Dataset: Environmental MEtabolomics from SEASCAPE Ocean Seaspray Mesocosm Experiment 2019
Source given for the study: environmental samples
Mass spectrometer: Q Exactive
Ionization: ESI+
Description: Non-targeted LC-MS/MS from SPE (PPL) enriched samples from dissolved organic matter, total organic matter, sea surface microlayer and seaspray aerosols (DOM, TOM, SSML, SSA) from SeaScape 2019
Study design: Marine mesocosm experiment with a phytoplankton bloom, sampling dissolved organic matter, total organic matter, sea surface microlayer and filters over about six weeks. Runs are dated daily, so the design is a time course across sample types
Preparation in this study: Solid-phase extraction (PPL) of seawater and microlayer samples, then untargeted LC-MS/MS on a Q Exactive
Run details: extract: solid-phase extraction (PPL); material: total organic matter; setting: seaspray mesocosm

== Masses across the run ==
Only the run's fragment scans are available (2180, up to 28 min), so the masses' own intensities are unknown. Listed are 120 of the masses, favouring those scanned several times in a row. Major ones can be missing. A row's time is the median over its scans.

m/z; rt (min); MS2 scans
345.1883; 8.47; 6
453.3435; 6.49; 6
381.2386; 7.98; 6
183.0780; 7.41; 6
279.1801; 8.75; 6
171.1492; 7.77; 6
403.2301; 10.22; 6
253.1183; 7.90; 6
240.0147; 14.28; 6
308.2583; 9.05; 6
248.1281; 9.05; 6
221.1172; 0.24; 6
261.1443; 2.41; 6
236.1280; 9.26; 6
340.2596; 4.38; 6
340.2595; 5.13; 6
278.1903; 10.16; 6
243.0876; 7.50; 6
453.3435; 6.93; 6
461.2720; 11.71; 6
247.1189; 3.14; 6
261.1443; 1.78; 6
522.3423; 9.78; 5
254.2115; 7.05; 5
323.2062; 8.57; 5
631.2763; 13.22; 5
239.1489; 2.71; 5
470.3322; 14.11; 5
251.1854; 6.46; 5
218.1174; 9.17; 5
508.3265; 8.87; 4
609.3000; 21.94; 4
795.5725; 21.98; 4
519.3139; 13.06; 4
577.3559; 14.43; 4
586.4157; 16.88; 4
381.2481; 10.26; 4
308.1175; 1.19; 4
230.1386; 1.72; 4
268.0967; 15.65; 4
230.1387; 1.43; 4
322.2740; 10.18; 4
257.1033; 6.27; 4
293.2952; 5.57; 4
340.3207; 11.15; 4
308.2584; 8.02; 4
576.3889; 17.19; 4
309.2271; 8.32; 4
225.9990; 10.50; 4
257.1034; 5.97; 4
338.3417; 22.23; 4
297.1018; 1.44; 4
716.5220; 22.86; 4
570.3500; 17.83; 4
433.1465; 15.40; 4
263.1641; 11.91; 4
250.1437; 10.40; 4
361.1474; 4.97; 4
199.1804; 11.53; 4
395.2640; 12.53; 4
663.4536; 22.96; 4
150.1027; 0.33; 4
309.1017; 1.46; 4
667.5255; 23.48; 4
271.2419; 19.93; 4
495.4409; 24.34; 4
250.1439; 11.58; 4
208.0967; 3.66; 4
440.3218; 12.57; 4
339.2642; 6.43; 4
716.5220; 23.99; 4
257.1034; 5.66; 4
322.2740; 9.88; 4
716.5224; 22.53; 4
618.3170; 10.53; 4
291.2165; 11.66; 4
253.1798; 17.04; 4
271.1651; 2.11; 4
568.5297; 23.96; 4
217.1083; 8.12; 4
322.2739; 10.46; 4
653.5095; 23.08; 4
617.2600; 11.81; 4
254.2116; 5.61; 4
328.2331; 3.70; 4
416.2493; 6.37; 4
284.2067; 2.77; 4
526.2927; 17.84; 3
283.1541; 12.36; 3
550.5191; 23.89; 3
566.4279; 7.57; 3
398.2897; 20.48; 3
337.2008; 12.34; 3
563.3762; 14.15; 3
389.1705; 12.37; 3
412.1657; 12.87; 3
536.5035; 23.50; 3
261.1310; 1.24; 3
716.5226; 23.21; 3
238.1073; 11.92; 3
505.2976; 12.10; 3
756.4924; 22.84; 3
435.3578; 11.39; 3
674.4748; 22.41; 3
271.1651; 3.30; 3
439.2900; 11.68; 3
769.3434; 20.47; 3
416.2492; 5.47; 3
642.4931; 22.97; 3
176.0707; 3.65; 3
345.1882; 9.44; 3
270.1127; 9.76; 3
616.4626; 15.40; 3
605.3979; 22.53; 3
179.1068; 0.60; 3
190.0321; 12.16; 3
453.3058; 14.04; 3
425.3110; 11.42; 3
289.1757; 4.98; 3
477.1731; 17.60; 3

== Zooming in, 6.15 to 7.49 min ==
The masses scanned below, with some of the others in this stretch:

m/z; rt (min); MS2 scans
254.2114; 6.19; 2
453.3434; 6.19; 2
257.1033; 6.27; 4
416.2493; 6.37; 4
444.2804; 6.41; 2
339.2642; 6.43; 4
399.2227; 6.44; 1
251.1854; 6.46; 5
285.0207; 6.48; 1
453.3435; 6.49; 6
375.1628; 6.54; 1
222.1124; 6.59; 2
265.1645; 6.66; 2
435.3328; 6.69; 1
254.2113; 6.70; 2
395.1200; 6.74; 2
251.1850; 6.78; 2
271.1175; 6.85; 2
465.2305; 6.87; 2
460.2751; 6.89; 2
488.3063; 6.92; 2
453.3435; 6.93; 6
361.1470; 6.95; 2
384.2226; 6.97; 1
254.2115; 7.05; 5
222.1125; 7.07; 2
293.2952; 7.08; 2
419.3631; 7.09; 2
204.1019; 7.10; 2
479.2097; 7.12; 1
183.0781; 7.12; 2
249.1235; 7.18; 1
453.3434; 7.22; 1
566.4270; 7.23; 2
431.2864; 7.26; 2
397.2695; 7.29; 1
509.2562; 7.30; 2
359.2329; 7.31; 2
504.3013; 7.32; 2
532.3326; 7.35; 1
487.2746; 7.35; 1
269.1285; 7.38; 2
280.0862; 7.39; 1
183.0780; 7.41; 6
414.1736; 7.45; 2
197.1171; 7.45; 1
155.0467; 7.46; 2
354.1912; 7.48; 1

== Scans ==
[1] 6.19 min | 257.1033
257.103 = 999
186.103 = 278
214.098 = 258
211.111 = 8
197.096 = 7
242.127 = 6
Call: [M+H]+ of C13H12N4O2, probably Lumiflavin, Cc1cc2nc3c(O)nc(=O)nc-3n(C)c2cc1C. Estimated probability 0.80. Likely class: Pteridines and derivatives.
Annotated peaks:
186.103: C11H12N3+ (loss of C2HNO2)
214.098: C12H12N3O+ (loss of HNCO)
257.103: C13H13N4O2+ (precursor)
Structure candidates for C13H12N4O2 [M+H]+, most likely first:
Lumiflavin, Cc1cc2nc3c(O)nc(=O)nc-3n(C)c2cc1C (0.80)
none of these (0.20)

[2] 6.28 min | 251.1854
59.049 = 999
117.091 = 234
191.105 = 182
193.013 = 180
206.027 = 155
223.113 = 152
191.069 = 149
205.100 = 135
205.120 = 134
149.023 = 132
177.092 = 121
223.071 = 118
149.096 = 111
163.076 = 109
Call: C12H27O5+; most likely C12H26O5 as [M+H]+. No structure assigned.

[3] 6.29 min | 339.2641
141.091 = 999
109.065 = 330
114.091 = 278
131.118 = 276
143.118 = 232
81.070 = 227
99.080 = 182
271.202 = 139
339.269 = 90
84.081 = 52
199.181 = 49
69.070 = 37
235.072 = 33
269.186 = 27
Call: C19H35N2O3+; most likely C19H34N2O3 as [M+H]+. No structure assigned. Estimated probability 0.85.
Annotated peaks:
81.070: C6H9+
84.081: C5H10N+
99.080: C6H11O+
109.065: C7H9O+
114.091: C6H12NO+
131.118: C6H15N2O+
141.091: C8H13O2+
143.118: C7H15N2O+
199.181: C11H23N2O+
271.202: C14H27N2O3+ (loss of C5H8)

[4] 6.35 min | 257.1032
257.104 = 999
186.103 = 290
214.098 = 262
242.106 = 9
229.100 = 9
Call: [M+H]+ of C13H12N4O2, probably Lumiflavin, Cc1cc2nc3c(O)nc(=O)nc-3n(C)c2cc1C. Estimated probability 0.80. Likely class: Pteridines and derivatives.
Annotated peaks:
186.103: C11H12N3+ (loss of C2HNO2)
214.098: C12H12N3O+ (loss of HNCO)
257.104: C13H13N4O2+ (precursor)
Structure candidates for C13H12N4O2 [M+H]+, most likely first:
Lumiflavin, Cc1cc2nc3c(O)nc(=O)nc-3n(C)c2cc1C (0.80)
none of these (0.20)

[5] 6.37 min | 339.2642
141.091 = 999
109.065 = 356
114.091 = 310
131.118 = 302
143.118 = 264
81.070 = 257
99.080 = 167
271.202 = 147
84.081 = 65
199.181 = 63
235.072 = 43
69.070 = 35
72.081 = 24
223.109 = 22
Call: C19H35N2O3+; most likely C19H34N2O3 as [M+H]+. No structure assigned. Estimated probability 0.85.
Annotated peaks:
81.070: C6H9+
84.081: C5H10N+
99.080: C6H11O+
109.065: C7H9O+
114.091: C6H12NO+
131.118: C6H15N2O+
141.091: C8H13O2+
143.118: C7H15N2O+
199.181: C11H23N2O+
271.202: C14H27N2O3+ (loss of C5H8)

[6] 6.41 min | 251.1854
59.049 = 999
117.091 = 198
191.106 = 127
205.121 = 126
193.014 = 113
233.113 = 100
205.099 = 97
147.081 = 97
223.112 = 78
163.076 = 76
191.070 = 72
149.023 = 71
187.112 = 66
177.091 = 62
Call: [M+H]+ of C12H26O5; best candidate, uncertain: Tetrapropylene glycol, CC(O)COC(C)COC(C)COC(C)CO. Estimated probability 0.53. Likely class: Organooxygen compounds.
Annotated peaks:
59.049: C3H7O+
117.091: C6H13O2+
Structure candidates for C12H26O5 [M+H]+, most likely first:
Tetrapropylene glycol, CC(O)COC(C)COC(C)COC(C)CO (0.53)
CC(O)COC(C)COCC(C)OCC(C)O (0.05)
none of these (0.42)

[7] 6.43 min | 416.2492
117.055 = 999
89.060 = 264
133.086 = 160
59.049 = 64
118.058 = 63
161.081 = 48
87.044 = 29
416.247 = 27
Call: [M+NH4]+ of C17H34O10, probably COC(=O)COCCOCCOCCOCCOCCOCCOCCO. Estimated probability 0.70. Likely class: Carboxylic acids and derivatives.
Annotated peaks:
59.049: C3H7O+
89.060: C4H9O2+ (*CCOCCO)
117.055: C5H9O3+
133.086: C6H13O3+ (*CCOCCOCCO)
161.081: C7H13O4+
416.247: C17H38NO10+ (precursor)
Structure candidates for C17H34O10 [M+NH4]+, most likely first:
COC(=O)COCCOCCOCCOCCOCCOCCOCCO (0.70)
O=C(O)CCOCCOCCOCCOCCOCCOCCOCCO (0.04)
none of these (0.26)

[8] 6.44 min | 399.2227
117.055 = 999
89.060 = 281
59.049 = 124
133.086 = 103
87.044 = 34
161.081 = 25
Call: Appears at about the same time as scan 7, and the two masses fit one molecule, C17H34O10, as [M+NH4]+ there and [M+H]+ here. [M+H]+ of C17H34O10; best candidate, uncertain: COC(=O)COCCOCCOCCOCCOCCOCCOCCO. Estimated probability 0.60. Likely class: Carboxylic acids and derivatives.
Annotated peaks:
59.049: C3H7O+
89.060: C4H9O2+
117.055: C5H9O3+
133.086: C6H13O3+
Structure candidates for C17H34O10 [M+H]+, most likely first:
COC(=O)COCCOCCOCCOCCOCCOCCOCCO (0.60)
O=C(O)CCOCCOCCOCCOCCOCCOCCOCCO (0.05)
none of these (0.35)

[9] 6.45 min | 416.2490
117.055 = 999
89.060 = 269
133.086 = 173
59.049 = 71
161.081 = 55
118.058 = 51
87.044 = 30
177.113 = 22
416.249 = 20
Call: [M+NH4]+ of C17H34O10, probably COC(=O)COCCOCCOCCOCCOCCOCCOCCO. Estimated probability 0.70. Likely class: Carboxylic acids and derivatives.
Annotated peaks:
59.049: C3H7O+
89.060: C4H9O2+ (*CCOCCO)
117.055: C5H9O3+
133.086: C6H13O3+ (*CCOCCOCCO)
161.081: C7H13O4+
416.249: C17H38NO10+ (precursor)
Structure candidates for C17H34O10 [M+NH4]+, most likely first:
COC(=O)COCCOCCOCCOCCOCCOCCOCCO (0.70)
O=C(O)CCOCCOCCOCCOCCOCCOCCOCCO (0.04)
none of these (0.26)

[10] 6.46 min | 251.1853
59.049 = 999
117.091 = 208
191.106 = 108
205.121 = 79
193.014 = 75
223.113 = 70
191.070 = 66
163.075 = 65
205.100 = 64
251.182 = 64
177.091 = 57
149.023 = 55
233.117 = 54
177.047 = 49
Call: [M+H]+ of C12H26O5; best candidate, uncertain: Tetrapropylene glycol, CC(O)COC(C)COC(C)COC(C)CO. Estimated probability 0.59. Likely class: Organooxygen compounds.
Annotated peaks:
59.049: C3H7O+
117.091: C6H13O2+
Structure candidates for C12H26O5 [M+H]+, most likely first:
Tetrapropylene glycol, CC(O)COC(C)COC(C)COC(C)CO (0.59)
CC(O)COC(C)COCC(C)OCC(C)O (0.05)
none of these (0.36)

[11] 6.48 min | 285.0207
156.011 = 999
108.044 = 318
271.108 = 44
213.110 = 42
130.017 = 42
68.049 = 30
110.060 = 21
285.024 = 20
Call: [M+H]+ of C10H9ClN4O2S, probably Sulfachloropyridazine, Nc1ccc(S(=O)(=O)Nc2ccc(Cl)nn2)cc1. Estimated probability 0.90. Likely class: Benzene and substituted derivatives.
Annotated peaks:
108.044: C6H6NO+
130.017: C4H5ClN3+ (*Nc1ccc(Cl)nn1)
156.011: C6H6NO2S+ (*S(=O)(=O)c1ccc(N)cc1)
Structure candidates for C10H9ClN4O2S [M+H]+, most likely first:
Sulfachloropyridazine, Nc1ccc(S(=O)(=O)Nc2ccc(Cl)nn2)cc1 (0.90)
Sulfaclozine, Nc1ccc(S(=O)(=O)Nc2cncc(Cl)n2)cc1 (0.04)
none of these (0.06)

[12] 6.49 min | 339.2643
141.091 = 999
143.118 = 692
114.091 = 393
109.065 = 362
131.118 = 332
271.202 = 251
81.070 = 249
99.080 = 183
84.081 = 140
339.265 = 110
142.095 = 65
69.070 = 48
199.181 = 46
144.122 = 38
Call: C19H35N2O3+; most likely C19H34N2O3 as [M+H]+. No structure assigned. Estimated probability 0.85.
Annotated peaks:
69.070: C5H9+
81.070: C6H9+
84.081: C5H10N+
99.080: C6H11O+
109.065: C7H9O+
114.091: C6H12NO+
131.118: C6H15N2O+
141.091: C8H13O2+
143.118: C7H15N2O+
199.181: C11H23N2O+
271.202: C14H27N2O3+ (loss of C5H8)
339.265: C19H35N2O3+ (precursor)

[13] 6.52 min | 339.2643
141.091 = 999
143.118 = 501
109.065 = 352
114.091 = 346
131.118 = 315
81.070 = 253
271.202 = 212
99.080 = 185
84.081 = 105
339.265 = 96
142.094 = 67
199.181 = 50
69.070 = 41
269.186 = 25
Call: C19H35N2O3+; most likely C19H34N2O3 as [M+H]+. No structure assigned. Estimated probability 0.85.
Annotated peaks:
69.070: C5H9+
81.070: C6H9+
84.081: C5H10N+
99.080: C6H11O+
109.065: C7H9O+
114.091: C6H12NO+
131.118: C6H15N2O+
141.091: C8H13O2+
143.118: C7H15N2O+
199.181: C11H23N2O+
271.202: C14H27N2O3+ (loss of C5H8)
339.265: C19H35N2O3+ (precursor)

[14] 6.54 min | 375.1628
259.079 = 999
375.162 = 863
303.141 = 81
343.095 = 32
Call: Formula candidates: C15H28NaO9+ 0.38; C21H27O4S+ 0.12.

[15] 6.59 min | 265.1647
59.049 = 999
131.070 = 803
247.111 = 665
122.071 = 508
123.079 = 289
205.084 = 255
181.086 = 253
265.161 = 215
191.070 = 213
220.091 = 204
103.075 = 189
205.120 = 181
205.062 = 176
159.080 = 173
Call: C12H25O6+; most likely C12H24O6 as [M+H]+. No structure assigned.

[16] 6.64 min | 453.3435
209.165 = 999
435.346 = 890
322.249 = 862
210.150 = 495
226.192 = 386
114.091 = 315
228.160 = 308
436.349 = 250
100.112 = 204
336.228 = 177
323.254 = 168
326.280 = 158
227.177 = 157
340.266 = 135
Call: Best ion formula, uncertain: C24H45N4O4+. Estimated probability 0.78.
Annotated peaks:
100.112: C6H14N+
114.091: C6H12NO+
209.165: C12H21N2O+
210.150: C12H20NO2+
226.192: C12H24N3O+
228.160: C12H22NO3+
322.249: C18H32N3O2+
326.280: C18H36N3O2+
336.228: C18H30N3O3+

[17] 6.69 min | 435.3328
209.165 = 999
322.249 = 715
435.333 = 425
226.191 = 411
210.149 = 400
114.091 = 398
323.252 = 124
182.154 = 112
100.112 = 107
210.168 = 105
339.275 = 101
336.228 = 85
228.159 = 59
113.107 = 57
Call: Best ion formula, uncertain: C24H43N4O3+. Estimated probability 0.57.
Annotated peaks:
100.112: C6H14N+
113.107: C6H13N2+
114.091: C6H12NO+
182.154: C11H20NO+
209.165: C12H21N2O+
210.149: C12H20NO2+
226.191: C12H24N3O+
228.159: C12H22NO3+
322.249: C18H32N3O2+
336.228: C18H30N3O3+ (loss of C6H13N)
339.275: C18H35N4O2+ (loss of C6H8O)
435.333: C24H43N4O3+ (precursor)

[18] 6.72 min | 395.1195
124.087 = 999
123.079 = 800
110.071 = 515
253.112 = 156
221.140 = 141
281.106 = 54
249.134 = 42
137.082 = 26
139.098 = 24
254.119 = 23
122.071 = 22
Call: Formula candidates: C16H19N4O8+ 0.76. Top candidate: [M+H]+ of C16H18N4O8. Assuming C16H19N4O8+: fragment formulas: 249.134 C12H17N4O2+, 124.087 C6H10N3+, 110.071 C5H8N3+.

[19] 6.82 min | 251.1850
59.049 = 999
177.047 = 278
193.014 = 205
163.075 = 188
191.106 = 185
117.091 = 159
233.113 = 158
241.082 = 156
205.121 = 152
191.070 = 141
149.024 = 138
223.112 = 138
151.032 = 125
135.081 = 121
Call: Ion formula C12H27O5+; adduct and structure open. This scan alone may not settle the call.

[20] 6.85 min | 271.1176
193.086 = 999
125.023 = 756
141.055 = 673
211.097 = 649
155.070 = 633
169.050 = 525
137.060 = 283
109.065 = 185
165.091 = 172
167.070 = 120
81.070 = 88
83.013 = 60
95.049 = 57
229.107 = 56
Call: C13H19O6+; most likely C13H18O6 as [M+H]+. No structure assigned. Estimated probability 0.99.
Annotated peaks:
81.070: C6H9+
83.013: C4H3O2+
95.049: C6H7O+
109.065: C7H9O+
125.023: C6H5O3+
137.060: C8H9O2+
141.055: C7H9O3+
155.070: C8H11O3+
165.091: C10H13O2+
167.070: C9H11O3+
169.050: C8H9O4+
193.086: C11H13O3+ (loss of C2H6O3)
211.097: C11H15O4+ (loss of C2H4O2)
229.107: C11H17O5+ (loss of C2H2O)
Structure candidates for C13H18O6 [M+H]+, most likely first:
CC(=O)OC(C)CC(O)Cc1cc(O)c(C)c(=O)o1 (in silico) (0.12)
none of these (0.88)

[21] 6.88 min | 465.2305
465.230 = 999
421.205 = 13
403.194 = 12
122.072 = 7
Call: [M+Na]+ of C19H38O11; best candidate, uncertain: COC(=O)COCCOCCOCCOCCOCCOCCOCCOCCO. Estimated probability 0.69. Likely class: Carboxylic acids and derivatives. Another ion of the same compound would help confirm this.
Annotated peaks:
403.194: C17H32NaO9+ (loss of C2H6O2)
421.205: C17H34NaO10+ (loss of C2H4O)
465.230: C19H38NaO11+ (precursor)

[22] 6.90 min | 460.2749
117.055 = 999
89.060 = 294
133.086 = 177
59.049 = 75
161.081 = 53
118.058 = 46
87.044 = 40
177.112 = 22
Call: Elutes with scan 21, and the two masses fit one molecule, C19H38O11, as [M+Na]+ there and [M+NH4]+ here. [M+NH4]+ of C19H38O11, probably COC(=O)COCCOCCOCCOCCOCCOCCOCCOCCO. Estimated probability 0.73. Likely class: Carboxylic acids and derivatives.
Annotated peaks:
59.049: C3H7O+
89.060: C4H9O2+ (*CCOCCO)
117.055: C5H9O3+
133.086: C6H13O3+ (*CCOCCOCCO)
161.081: C7H13O4+
Structure candidates for C19H38O11 [M+NH4]+, most likely first:
COC(=O)COCCOCCOCCOCCOCCOCCOCCOCCO (0.73)
O=C(O)CCOCCOCCOCCOCCOCCOCCOCCOCCO (0.05)
none of these (0.22)

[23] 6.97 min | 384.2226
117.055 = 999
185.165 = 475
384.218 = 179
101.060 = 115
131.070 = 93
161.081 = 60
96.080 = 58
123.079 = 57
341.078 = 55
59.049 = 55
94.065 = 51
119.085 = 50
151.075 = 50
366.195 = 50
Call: [M+NH4]+ of C16H30O9; best candidate, uncertain: CCOC(=O)CCOCCOCCOCCOCCOCC(=O)OC. Estimated probability 0.60. Likely class: Carboxylic acids and derivatives. This scan alone may not settle the call.
Annotated peaks:
59.049: C3H7O+
101.060: C5H9O2+
117.055: C5H9O3+
119.085: C9H11+
131.070: C6H11O3+
151.075: C9H11O2+
161.081: C7H13O4+
384.218: C16H34NO9+ (precursor)
Structure candidates for C16H30O9 [M+NH4]+, most likely first:
CCOC(=O)CCOCCOCCOCCOCCOCC(=O)OC (0.60)
none of these (0.40)

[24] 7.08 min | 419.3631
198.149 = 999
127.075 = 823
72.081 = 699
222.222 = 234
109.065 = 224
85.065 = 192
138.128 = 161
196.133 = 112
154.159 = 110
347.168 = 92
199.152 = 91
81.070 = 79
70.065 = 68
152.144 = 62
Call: Formula candidates: C26H47N2O2+ 0.73. Top candidate: [M+H]+ of C26H46N2O2. Assuming C26H47N2O2+: peaks explained: 222.222 C15H28N+, 198.149 C11H20NO2+, 196.133 C11H18NO2+, 154.159 C10H20N+, 152.144 C10H18N+, 138.128 C9H16N+, 127.075 C7H11O2+, 109.065 C7H9O+, 85.065 C5H9O+, 81.070 C6H9+, 72.081 C4H10N+, 70.065 C4H8N+.

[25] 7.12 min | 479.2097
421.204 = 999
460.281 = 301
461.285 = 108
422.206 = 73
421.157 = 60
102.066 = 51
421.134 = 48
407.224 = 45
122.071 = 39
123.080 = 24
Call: [M+Na]+ of C19H36O12; best candidate, uncertain: COC(=O)COCCOCCOCCOCCOCCOCCOCCOCC(=O)O. Estimated probability 0.63.
Annotated peaks:
407.224: C17H36NaO9+ (loss of C2O3)
421.204: C17H34NaO10+ (loss of C2H2O2)
Structure candidates for C19H36O12 [M+Na]+, most likely first:
COC(=O)COCCOCCOCCOCCOCCOCCOCCOCC(=O)O (0.63)
none of these (0.37)

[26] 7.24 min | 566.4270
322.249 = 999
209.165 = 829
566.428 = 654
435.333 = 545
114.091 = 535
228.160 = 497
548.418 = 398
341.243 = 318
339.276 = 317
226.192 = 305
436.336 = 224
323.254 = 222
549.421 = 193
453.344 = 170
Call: Best ion formula, uncertain: C30H56N5O5+. Estimated probability 0.64.
Annotated peaks:
114.091: C6H12NO+
209.165: C12H21N2O+
226.192: C12H24N3O+
228.160: C12H22NO3+
322.249: C18H32N3O2+
339.276: C18H35N4O2+
341.243: C18H33N2O4+
435.333: C24H43N4O3+
453.344: C24H45N4O4+
548.418: C30H54N5O4+ (loss of H2O)
566.428: C30H56N5O5+ (precursor)
Structure candidates for C30H55N5O5 [M+H]+, most likely first:
O=C1CCCCCNC(=O)CCCCCNC(=O)CCCCCNC(=O)CCCCCNC(=O)CCCCCN1 (0.11)
N#CCCCCCNC(=O)CCCCCNC(=O)CCCCCNC(=O)CCCCCNC(=O)CCCCCO (in silico) (0.07)
none of these (0.82)

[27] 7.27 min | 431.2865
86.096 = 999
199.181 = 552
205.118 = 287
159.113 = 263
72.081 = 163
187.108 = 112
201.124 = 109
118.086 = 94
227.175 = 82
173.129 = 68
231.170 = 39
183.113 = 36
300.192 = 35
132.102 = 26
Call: C20H39N4O6+; most likely C20H38N4O6 as [M+H]+. No structure assigned. Estimated probability 1.00. Likely class: Polypeptides.
Annotated peaks:
72.081: C4H10N+
86.096: C5H12N+
118.086: C5H12NO2+
159.113: C7H15N2O2+
173.129: C8H17N2O2+
187.108: C8H15N2O3+
199.181: C11H23N2O+
201.124: C9H17N2O3+
205.118: C8H17N2O4+
227.175: C12H23N2O2+

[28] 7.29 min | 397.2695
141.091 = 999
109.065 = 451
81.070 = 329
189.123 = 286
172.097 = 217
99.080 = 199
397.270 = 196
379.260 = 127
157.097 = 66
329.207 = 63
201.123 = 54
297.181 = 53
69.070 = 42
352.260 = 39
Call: C21H37N2O5+; most likely C21H36N2O5 as [M+H]+. No structure assigned. Estimated probability 0.92.
Annotated peaks:
69.070: C5H9+
81.070: C6H9+
99.080: C6H11O+
109.065: C7H9O+
141.091: C8H13O2+
157.097: C7H13N2O2+
172.097: C8H14NO3+
189.123: C8H17N2O3+
201.123: C9H17N2O3+
297.181: C15H25N2O4+
329.207: C16H29N2O5+ (loss of C5H8)
379.260: C21H35N2O4+ (loss of H2O)
397.270: C21H37N2O5+ (precursor)

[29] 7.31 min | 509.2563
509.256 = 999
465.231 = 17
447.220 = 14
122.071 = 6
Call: [M+Na]+ of C21H42O12, probably COC(=O)COCCOCCOCCOCCOCCOCCOCCOCCOCCO. Estimated probability 0.74. Likely class: Carboxylic acids and derivatives. Another ion of the same compound would help confirm this.
Annotated peaks:
447.220: C19H36NaO10+ (loss of C2H6O2)
465.231: C19H38NaO11+ (loss of C2H4O)
509.256: C21H42NaO12+ (precursor)

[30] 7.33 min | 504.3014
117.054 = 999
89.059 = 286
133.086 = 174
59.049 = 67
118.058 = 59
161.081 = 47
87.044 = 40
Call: Comes out with scan 29, and the two masses fit one molecule, C21H42O12, as [M+Na]+ there and [M+NH4]+ here. [M+NH4]+ of C21H42O12, probably COC(=O)COCCOCCOCCOCCOCCOCCOCCOCCOCCO. Estimated probability 0.79. Likely class: Carboxylic acids and derivatives.
Annotated peaks:
59.049: C3H7O+
87.044: C4H7O2+
89.059: C4H9O2+ (*CCOCCO)
117.054: C5H9O3+
133.086: C6H13O3+ (*CCOCCOCCO)
161.081: C7H13O4+
Structure candidates for C21H42O12 [M+NH4]+, most likely first:
COC(=O)COCCOCCOCCOCCOCCOCCOCCOCCOCCO (0.79)
none of these (0.21)

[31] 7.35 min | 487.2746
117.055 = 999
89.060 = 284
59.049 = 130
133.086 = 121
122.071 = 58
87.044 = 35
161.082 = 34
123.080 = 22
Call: Comes out with scan 29, and the two masses fit one molecule, C21H42O12, as [M+Na]+ there and [M+H]+ here. [M+H]+ of C21H42O12; best candidate, uncertain: COC(=O)COCCOCCOCCOCCOCCOCCOCCOCCOCCO. Estimated probability 0.63. Likely class: Carboxylic acids and derivatives.
Annotated peaks:
59.049: C3H7O+
89.060: C4H9O2+
117.055: C5H9O3+
133.086: C6H13O3+
Structure candidates for C21H42O12 [M+H]+, most likely first:
COC(=O)COCCOCCOCCOCCOCCOCCOCCOCCOCCO (0.63)
O=C(O)CCOCCOCCOCCOCCOCCOCCOCCOCCOCCO (0.07)
none of these (0.30)

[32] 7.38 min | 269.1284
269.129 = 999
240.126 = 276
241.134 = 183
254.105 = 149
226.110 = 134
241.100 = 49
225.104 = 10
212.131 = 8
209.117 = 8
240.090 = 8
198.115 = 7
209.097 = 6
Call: C16H17N2O2+; most likely C16H16N2O2 as [M+H]+. No structure assigned. Estimated probability 0.84.
Annotated peaks:
226.110: C14H14N2O+•
240.126: C15H16N2O+•
241.134: C15H17N2O+ (loss of CO)
254.105: C15H14N2O2+•
269.129: C16H17N2O2+ (precursor)

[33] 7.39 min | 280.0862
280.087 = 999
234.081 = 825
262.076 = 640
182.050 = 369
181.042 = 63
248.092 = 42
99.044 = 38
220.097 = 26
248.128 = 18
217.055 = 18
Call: C11H14N5O2S+; most likely C11H13N5O2S as [M+H]+. No structure assigned. Estimated probability 0.99. Likely class: Imidazopyrimidines.
Annotated peaks:
99.044: C5H7O2+
182.050: C6H8N5S+ (loss of C5H6O2)
234.081: C10H12N5S+ (loss of CH2O2)
262.076: C11H12N5OS+ (loss of H2O)
280.087: C11H14N5O2S+ (precursor)
Structure candidates for C11H13N5O2S [M+H]+, most likely first:
CSc1nc(NCC=C(C)C(=O)O)c2[nH]cnc2n1 (in silico) (0.22)
none of these (0.78)

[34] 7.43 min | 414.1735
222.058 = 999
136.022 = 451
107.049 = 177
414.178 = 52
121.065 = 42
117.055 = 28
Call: Ion C23H28NO4S+; neutral C23H27NO4S, RDBE 11; structure open.
Annotated peaks:
107.049: C7H7O+
121.065: C8H9O+
136.022: C7H6NS+
222.058: C11H12NO2S+
414.178: C23H28NO4S+ (precursor)

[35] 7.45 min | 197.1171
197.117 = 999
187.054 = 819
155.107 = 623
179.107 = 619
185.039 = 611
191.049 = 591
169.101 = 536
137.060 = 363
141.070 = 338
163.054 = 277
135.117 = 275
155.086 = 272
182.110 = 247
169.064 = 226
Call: Ion formula C11H17O3+; adduct and structure open.

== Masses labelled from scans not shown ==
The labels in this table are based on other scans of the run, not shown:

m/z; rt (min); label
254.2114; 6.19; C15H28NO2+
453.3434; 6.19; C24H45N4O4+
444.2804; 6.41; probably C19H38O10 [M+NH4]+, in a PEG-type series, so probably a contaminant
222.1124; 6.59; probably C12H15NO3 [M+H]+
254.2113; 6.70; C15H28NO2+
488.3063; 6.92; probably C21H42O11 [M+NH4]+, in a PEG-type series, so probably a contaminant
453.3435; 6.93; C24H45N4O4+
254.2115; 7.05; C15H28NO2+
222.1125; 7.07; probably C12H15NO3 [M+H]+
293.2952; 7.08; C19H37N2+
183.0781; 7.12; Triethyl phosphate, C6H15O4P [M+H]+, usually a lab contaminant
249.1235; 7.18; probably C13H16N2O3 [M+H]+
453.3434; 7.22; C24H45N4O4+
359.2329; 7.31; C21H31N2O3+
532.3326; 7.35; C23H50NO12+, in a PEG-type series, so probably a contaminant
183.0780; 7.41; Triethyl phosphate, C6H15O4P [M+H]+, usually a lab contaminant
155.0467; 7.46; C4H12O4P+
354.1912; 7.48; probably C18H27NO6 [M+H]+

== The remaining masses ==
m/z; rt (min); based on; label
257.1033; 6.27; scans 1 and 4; likely Lumiflavin, C13H12N4O2 [M+H]+
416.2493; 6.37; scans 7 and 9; likely COC(=O)COCCOCCOCCOCCOCCOCCOCCO, C17H34O10 [M+NH4]+, usually a lab contaminant
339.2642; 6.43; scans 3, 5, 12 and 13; probably C19H34N2O3 [M+H]+
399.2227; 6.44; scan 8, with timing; probably [M+H]+ of the molecule that gives 416.2493 (likely COC(=O)COCCOCCOCCOCCOCCOCCOCCO), usually a lab contaminant
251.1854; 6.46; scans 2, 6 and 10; tentatively Tetrapropylene glycol, C12H26O5 [M+H]+, usually a lab contaminant
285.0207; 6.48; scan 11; likely Sulfachloropyridazine, C10H9ClN4O2S [M+H]+, often an added standard
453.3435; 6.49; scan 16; tentatively C24H45N4O4+
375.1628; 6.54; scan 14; no label
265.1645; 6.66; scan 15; probably C12H24O6 [M+H]+
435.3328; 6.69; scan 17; tentatively C24H43N4O3+
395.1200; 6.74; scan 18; no label
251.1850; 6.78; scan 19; probably C12H27O5+
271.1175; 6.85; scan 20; probably C13H18O6 [M+H]+
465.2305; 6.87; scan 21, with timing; probably [M+Na]+ of the molecule that gives 460.2751 (likely COC(=O)COCCOCCOCCOCCOCCOCCOCCOCCO), usually a lab contaminant
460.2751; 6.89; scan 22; likely COC(=O)COCCOCCOCCOCCOCCOCCOCCOCCO, C19H38O11 [M+NH4]+, usually a lab contaminant
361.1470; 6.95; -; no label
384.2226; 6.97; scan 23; tentatively CCOC(=O)CCOCCOCCOCCOCCOCC(=O)OC, C16H30O9 [M+NH4]+, usually a lab contaminant
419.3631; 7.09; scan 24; no label
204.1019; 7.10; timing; probably [M+H-H2O]+ of the molecule that gives 222.1125 (C12H15NO3)
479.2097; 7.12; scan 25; tentatively COC(=O)COCCOCCOCCOCCOCCOCCOCCOCC(=O)O, C19H36O12 [M+Na]+, usually a lab contaminant
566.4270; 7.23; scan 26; tentatively C30H56N5O5+
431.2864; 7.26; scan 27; probably C20H38N4O6 [M+H]+
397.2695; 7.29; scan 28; probably C21H36N2O5 [M+H]+
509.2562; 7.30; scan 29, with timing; probably [M+Na]+ of the molecule that gives 504.3013 (likely COC(=O)COCCOCCOCCOCCOCCOCCOCCOCCOCCO), usually a lab contaminant
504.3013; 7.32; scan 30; likely COC(=O)COCCOCCOCCOCCOCCOCCOCCOCCOCCO, C21H42O12 [M+NH4]+, usually a lab contaminant
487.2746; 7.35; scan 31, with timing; probably [M+H]+ of the molecule that gives 504.3013 (likely COC(=O)COCCOCCOCCOCCOCCOCCOCCOCCOCCO), usually a lab contaminant
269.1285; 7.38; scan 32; probably C16H16N2O2 [M+H]+
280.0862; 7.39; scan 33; probably C11H13N5O2S [M+H]+
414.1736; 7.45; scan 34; C23H28NO4S+
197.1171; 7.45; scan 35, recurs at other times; probably C11H17O3+ (perhaps background, or a peak's tail)

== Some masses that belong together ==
- At 6.37 min, 2 masses probably come from one molecule, likely COC(=O)COCCOCCOCCOCCOCCOCCOCCO (C17H34O10), usually a lab contaminant: 416.2493 [M+NH4]+ and 399.2227 [M+H]+.
- At 6.89 min, 2 masses probably come from one molecule, likely COC(=O)COCCOCCOCCOCCOCCOCCOCCOCCO (C19H38O11), usually a lab contaminant: 460.2751 [M+NH4]+ and 465.2305 [M+Na]+.
- At 7.07 min, 2 masses probably come from one molecule, C12H15NO3: 222.1125 [M+H]+ and 204.1019 [M+H-H2O]+.
- At 7.32 min, 3 masses probably come from one molecule, likely COC(=O)COCCOCCOCCOCCOCCOCCOCCOCCOCCO (C21H42O12), usually a lab contaminant: 504.3013 [M+NH4]+, 487.2746 [M+H]+ and 509.2562 [M+Na]+.